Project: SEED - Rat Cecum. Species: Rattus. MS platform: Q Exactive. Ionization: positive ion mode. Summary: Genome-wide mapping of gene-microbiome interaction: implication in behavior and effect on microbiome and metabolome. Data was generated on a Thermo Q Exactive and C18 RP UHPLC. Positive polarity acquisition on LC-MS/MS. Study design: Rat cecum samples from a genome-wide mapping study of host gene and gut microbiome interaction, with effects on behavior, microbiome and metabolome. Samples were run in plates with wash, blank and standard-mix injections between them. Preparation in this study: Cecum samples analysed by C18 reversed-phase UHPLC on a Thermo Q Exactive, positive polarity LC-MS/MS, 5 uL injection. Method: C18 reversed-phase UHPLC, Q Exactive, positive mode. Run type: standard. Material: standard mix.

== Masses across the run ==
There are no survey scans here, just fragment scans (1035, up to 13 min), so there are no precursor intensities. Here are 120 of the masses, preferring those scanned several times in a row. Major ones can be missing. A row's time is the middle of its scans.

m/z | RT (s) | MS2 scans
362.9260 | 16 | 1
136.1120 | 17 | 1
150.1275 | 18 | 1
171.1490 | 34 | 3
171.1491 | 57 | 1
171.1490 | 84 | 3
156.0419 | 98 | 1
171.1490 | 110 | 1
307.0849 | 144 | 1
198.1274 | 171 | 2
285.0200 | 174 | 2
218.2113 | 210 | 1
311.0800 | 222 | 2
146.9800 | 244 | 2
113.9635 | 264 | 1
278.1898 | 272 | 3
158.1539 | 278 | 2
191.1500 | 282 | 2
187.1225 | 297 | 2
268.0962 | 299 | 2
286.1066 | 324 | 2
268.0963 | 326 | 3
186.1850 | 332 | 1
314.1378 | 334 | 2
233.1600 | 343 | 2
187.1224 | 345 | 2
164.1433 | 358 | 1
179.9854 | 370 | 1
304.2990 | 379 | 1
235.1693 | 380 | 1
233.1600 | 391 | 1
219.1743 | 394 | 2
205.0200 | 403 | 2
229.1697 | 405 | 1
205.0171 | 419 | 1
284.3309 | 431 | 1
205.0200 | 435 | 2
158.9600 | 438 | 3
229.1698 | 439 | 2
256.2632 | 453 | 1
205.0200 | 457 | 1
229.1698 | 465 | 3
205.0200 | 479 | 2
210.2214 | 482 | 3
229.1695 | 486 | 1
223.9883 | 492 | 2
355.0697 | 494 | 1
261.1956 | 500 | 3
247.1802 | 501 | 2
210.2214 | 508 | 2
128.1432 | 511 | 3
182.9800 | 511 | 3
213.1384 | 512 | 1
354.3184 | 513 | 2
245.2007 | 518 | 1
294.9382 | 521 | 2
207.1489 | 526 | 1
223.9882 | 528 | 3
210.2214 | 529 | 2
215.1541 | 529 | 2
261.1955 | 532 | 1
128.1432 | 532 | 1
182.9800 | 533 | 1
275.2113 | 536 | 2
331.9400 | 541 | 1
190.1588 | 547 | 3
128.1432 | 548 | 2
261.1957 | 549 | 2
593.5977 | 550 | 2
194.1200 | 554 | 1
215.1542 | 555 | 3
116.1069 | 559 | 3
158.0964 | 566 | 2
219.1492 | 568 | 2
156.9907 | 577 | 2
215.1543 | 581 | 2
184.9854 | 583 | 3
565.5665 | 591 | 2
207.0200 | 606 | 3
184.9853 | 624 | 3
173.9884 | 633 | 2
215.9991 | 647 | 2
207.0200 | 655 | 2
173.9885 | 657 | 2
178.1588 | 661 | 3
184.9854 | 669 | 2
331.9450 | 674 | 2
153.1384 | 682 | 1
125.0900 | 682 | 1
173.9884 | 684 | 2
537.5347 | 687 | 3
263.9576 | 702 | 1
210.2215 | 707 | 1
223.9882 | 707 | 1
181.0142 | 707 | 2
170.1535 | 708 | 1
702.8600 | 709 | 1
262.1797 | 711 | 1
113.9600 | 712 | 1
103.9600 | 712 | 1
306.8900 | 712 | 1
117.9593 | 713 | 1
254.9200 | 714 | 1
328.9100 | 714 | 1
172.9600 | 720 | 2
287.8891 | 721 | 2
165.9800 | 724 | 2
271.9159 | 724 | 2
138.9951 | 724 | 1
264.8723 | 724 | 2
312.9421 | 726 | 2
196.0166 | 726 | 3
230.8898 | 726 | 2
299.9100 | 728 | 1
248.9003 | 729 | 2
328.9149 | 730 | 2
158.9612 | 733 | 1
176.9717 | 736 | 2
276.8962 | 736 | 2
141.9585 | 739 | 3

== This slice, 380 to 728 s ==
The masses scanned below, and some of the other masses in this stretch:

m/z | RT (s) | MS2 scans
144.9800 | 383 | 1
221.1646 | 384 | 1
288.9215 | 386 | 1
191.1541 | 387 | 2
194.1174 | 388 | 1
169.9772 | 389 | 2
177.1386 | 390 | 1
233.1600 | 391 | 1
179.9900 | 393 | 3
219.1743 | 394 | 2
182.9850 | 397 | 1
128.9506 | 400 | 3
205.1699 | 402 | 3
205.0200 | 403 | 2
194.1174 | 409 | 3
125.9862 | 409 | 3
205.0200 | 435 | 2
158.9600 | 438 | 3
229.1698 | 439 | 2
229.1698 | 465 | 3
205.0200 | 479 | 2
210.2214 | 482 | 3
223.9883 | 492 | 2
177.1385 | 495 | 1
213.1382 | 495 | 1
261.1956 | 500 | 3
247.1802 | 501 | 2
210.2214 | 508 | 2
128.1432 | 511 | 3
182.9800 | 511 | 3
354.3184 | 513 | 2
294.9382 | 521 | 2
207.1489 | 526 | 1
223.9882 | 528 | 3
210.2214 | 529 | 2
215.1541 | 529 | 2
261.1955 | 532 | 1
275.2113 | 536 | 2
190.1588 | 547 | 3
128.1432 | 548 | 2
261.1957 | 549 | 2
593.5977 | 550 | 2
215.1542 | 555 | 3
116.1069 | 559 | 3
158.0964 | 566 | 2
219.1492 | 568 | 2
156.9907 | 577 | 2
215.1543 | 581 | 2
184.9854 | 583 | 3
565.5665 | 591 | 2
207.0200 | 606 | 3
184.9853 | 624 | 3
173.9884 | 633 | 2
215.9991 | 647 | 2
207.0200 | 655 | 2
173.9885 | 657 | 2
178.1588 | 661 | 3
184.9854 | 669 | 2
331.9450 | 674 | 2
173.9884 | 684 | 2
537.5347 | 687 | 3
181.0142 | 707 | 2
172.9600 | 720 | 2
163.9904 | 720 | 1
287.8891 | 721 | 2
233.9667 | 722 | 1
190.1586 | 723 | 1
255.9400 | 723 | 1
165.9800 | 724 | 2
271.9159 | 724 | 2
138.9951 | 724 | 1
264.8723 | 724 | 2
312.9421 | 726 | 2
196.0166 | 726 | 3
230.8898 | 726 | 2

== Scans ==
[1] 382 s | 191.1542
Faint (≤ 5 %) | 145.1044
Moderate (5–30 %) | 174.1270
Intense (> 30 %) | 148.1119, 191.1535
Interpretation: Best ion formula, uncertain: C12H19N2+.
Fragment ions: 148.1119 C10H14N+ (C2H5N lost); 174.1270 C12H16N+ (NH3 lost); 191.1535 C12H19N2+ precursor

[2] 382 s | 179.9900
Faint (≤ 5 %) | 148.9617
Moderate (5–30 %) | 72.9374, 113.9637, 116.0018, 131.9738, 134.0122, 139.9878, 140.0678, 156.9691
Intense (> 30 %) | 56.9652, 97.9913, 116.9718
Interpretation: Likely inorganic or metal-containing ion.

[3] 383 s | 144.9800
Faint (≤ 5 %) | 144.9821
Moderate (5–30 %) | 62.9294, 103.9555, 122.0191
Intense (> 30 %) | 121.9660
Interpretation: Likely inorganic or metal-containing ion.

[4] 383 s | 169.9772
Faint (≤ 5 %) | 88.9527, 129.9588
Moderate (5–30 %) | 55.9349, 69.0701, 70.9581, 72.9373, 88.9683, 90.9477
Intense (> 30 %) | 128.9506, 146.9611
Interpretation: Likely inorganic or metal-containing ion.

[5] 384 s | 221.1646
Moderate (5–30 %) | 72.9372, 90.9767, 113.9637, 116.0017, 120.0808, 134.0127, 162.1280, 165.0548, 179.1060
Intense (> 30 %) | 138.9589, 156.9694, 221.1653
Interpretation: Likely inorganic or metal-containing ion.

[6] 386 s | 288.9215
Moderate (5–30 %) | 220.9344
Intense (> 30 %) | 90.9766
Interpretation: Likely inorganic or metal-containing ion.

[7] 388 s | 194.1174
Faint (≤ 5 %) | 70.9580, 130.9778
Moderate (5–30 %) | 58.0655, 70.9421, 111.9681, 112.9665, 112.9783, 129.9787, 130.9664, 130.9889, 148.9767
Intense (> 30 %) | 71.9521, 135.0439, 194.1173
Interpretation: C11H16NO2+; most likely C11H16NO2 as [M]+. No structure assigned.

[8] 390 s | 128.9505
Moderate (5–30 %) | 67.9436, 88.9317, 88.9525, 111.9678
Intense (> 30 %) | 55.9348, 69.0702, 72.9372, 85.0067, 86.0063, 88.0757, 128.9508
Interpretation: Reads as iron adduct ion (FeC2H3NO2+). This scan alone may not settle the call.

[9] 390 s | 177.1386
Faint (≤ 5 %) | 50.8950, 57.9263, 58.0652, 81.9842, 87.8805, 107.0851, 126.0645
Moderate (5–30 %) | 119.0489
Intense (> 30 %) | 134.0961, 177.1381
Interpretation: C11H17N2+; most likely C11H16N2 as [M+H]+. No structure assigned.
Fragment ions: 58.0652 C3H8N+; 107.0851 C8H11+ (C3H6N2 lost); 134.0961 C9H12N+ (C2H5N lost); 177.1381 C11H17N2+ precursor
Possible structures for C11H16N2 [M+H]+ (probability): 1-(3-Methylphenyl)piperazine, Cc1cccc(N2CCNCC2)c1, p=0.20; 1-(4-methylphenyl)piperazine, Cc1ccc(N2CCNCC2)cc1, p=0.05; Ortho-Methylphenylpiperazine, Cc1ccccc1N1CCNCC1, p=0.03; 1-methyl-3-phenylpiperazine, CN1CCNC(c2ccccc2)C1, p=0.03; something else, p=0.69

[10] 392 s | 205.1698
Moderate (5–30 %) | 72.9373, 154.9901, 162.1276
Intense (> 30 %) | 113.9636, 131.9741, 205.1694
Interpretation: Best ion formula, uncertain: C13H21N2+. This spectrum alone may not be enough to confirm it. Much of the strong signal is not assigned to this ion.

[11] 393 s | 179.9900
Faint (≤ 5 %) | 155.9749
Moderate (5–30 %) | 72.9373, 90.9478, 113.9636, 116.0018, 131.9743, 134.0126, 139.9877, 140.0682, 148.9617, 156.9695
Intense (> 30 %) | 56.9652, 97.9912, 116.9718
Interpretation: Likely inorganic or metal-containing ion.

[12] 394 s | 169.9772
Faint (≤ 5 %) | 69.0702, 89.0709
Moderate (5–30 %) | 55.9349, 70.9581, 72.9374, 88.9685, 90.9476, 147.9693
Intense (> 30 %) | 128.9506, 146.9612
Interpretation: Likely inorganic or metal-containing ion.

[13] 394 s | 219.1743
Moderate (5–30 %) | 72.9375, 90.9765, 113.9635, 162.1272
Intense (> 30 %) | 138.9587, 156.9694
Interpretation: The ion is C15H23O+. This scan alone may not settle the call. Much of the strong signal is not assigned to this ion.

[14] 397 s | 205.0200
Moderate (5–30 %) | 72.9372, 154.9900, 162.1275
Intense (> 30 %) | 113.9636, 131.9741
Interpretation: Likely inorganic or metal-containing ion.

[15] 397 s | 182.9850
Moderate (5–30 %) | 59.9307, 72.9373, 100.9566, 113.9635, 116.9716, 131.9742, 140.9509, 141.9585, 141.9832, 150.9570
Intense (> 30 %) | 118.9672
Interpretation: Likely inorganic or metal-containing ion.

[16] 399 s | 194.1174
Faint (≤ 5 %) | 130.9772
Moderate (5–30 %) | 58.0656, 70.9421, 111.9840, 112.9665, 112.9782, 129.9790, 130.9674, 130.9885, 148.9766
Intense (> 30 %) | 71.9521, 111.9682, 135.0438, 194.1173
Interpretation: C11H16NO2+; most likely C11H16NO2 as [M]+. No structure assigned.

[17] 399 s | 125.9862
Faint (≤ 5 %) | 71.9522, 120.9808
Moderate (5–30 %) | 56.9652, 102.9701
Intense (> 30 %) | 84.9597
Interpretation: Reads as calcium adduct ion (CaC3H4NO2+).

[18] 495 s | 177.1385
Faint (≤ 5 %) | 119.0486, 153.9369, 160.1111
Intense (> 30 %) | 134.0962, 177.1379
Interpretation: C11H17N2+; most likely C11H16N2 as [M+H]+. No structure assigned.
Fragment ions: 134.0962 C9H12N+ (C2H5N lost); 160.1111 C11H14N+ (NH3 lost); 177.1379 C11H17N2+ precursor
Possible structures for C11H16N2 [M+H]+ (probability): 1-(3-Methylphenyl)piperazine, Cc1cccc(N2CCNCC2)c1, p=0.20; 1-(4-methylphenyl)piperazine, Cc1ccc(N2CCNCC2)cc1, p=0.05; Ortho-Methylphenylpiperazine, Cc1ccccc1N1CCNCC1, p=0.03; 1-methyl-3-phenylpiperazine, CN1CCNC(c2ccccc2)C1, p=0.03; something else, p=0.69

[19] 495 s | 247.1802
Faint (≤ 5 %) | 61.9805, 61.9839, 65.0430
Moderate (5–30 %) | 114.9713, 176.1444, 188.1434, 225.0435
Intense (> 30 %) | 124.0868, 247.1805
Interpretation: Best ion formula, uncertain: C15H23N2O+. This scan alone may not settle the call.

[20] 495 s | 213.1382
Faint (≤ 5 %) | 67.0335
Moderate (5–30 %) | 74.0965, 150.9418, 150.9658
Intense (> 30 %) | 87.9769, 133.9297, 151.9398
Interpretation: Likely inorganic or metal-containing ion. This scan alone may not settle the call.

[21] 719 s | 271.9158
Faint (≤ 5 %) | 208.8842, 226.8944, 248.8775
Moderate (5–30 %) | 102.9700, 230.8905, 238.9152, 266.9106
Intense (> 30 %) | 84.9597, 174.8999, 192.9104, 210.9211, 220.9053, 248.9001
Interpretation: Likely inorganic or metal-containing ion.

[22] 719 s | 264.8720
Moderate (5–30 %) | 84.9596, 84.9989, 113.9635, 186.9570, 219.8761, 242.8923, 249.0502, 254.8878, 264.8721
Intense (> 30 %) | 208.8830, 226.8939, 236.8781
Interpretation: Likely inorganic or metal-containing ion.

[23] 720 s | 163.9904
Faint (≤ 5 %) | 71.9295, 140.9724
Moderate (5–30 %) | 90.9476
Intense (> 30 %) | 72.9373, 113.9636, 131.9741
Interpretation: Likely inorganic or metal-containing ion.

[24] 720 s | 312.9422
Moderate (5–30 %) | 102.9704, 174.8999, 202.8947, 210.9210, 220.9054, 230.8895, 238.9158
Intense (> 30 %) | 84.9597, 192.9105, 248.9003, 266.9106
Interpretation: Likely inorganic or metal-containing ion.

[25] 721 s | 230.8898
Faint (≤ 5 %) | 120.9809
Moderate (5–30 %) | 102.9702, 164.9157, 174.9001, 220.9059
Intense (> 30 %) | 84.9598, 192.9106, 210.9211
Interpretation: Likely inorganic or metal-containing ion.

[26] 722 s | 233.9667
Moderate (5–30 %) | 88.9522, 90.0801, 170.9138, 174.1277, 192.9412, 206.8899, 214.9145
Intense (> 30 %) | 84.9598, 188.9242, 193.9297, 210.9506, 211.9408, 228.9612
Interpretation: Likely inorganic or metal-containing ion.

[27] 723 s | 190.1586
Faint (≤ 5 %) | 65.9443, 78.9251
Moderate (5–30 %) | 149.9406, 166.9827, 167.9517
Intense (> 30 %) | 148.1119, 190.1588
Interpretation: Best ion formula, uncertain: C13H20N+.
Fragment ions: 148.1119 C10H14N+ (C3H6 lost); 190.1588 C13H20N+ precursor

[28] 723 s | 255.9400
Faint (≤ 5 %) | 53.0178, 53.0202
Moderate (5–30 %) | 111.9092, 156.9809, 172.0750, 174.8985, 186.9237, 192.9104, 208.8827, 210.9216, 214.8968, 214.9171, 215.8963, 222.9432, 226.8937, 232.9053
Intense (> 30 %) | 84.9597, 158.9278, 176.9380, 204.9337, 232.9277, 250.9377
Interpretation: Likely inorganic or metal-containing ion.

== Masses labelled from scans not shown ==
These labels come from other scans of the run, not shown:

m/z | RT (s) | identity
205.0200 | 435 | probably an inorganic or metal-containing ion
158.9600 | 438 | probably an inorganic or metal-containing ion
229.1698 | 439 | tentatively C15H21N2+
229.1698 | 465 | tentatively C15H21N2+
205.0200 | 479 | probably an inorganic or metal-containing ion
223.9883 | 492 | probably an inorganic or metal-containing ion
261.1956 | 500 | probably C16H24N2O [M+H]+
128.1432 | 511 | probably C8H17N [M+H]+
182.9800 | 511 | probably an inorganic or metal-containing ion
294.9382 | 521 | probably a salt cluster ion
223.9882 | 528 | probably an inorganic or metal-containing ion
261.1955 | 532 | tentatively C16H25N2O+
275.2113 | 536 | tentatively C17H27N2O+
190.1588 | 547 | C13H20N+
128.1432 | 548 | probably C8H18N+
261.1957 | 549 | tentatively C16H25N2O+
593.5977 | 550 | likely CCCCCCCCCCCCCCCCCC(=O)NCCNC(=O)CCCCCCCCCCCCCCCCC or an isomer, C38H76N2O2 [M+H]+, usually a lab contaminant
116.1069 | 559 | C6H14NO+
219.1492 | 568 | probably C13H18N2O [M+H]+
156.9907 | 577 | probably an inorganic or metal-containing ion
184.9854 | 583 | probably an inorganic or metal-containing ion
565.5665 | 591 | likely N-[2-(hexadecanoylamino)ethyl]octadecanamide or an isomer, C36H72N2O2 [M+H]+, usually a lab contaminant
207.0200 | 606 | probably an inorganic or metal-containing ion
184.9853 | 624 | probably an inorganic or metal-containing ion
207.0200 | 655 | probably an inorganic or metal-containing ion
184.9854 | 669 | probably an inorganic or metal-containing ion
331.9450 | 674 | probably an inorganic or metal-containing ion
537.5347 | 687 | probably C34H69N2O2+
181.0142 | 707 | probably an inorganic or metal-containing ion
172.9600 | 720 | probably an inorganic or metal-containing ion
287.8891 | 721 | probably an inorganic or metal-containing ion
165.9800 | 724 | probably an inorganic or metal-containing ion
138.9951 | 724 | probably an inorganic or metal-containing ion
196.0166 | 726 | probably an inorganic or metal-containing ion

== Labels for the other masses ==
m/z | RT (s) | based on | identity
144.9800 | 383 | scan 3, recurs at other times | probably an inorganic or metal-containing ion (perhaps background, or a peak's tail)
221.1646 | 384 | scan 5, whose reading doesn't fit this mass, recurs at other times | unlabelled (perhaps background, or a peak's tail)
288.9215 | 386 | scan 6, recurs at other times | probably an inorganic or metal-containing ion (perhaps background, or a peak's tail)
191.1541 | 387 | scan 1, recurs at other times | tentatively C12H19N2+ (perhaps background, or a peak's tail)
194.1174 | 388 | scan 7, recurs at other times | probably C11H16NO2 [M]+ (perhaps background, or a peak's tail)
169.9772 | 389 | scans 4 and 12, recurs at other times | probably an inorganic or metal-containing ion (perhaps background, or a peak's tail)
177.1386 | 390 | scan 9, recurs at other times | probably C11H16N2 [M+H]+ (perhaps background, or a peak's tail)
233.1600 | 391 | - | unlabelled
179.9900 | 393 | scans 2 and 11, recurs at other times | probably an inorganic or metal-containing ion (perhaps background, or a peak's tail)
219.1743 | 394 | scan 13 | probably C15H23O+ (the spectrum may be mixed)
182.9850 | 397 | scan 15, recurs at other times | probably an inorganic or metal-containing ion (perhaps background, or a peak's tail)
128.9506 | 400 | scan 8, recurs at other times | probably an iron adduct ion (perhaps background, or a peak's tail)
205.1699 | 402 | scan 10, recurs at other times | tentatively C13H21N2+ (the spectrum may be mixed) (perhaps background, or a peak's tail)
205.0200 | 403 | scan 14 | probably an inorganic or metal-containing ion
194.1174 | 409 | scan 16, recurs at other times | probably C11H16NO2 [M]+ (perhaps background, or a peak's tail)
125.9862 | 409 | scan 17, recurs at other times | probably a calcium adduct ion (perhaps background, or a peak's tail)
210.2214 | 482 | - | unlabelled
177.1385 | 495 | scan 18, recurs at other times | probably C11H16N2 [M+H]+ (perhaps background, or a peak's tail)
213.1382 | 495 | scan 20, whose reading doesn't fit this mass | unlabelled
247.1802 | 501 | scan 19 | tentatively C15H23N2O+
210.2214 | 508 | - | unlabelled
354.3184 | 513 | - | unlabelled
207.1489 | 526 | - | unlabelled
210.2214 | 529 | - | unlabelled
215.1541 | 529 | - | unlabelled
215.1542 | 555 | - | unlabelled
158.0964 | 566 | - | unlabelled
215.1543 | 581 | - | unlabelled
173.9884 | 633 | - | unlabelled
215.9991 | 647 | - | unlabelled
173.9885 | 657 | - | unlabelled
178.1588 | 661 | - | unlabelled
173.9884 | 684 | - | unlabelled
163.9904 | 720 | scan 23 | probably an inorganic or metal-containing ion
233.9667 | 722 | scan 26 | probably an inorganic or metal-containing ion
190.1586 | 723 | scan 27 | tentatively C13H20N+
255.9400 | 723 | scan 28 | probably an inorganic or metal-containing ion
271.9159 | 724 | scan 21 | probably an inorganic or metal-containing ion
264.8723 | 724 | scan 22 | probably an inorganic or metal-containing ion
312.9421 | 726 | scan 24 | probably an inorganic or metal-containing ion
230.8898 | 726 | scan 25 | probably an inorganic or metal-containing ion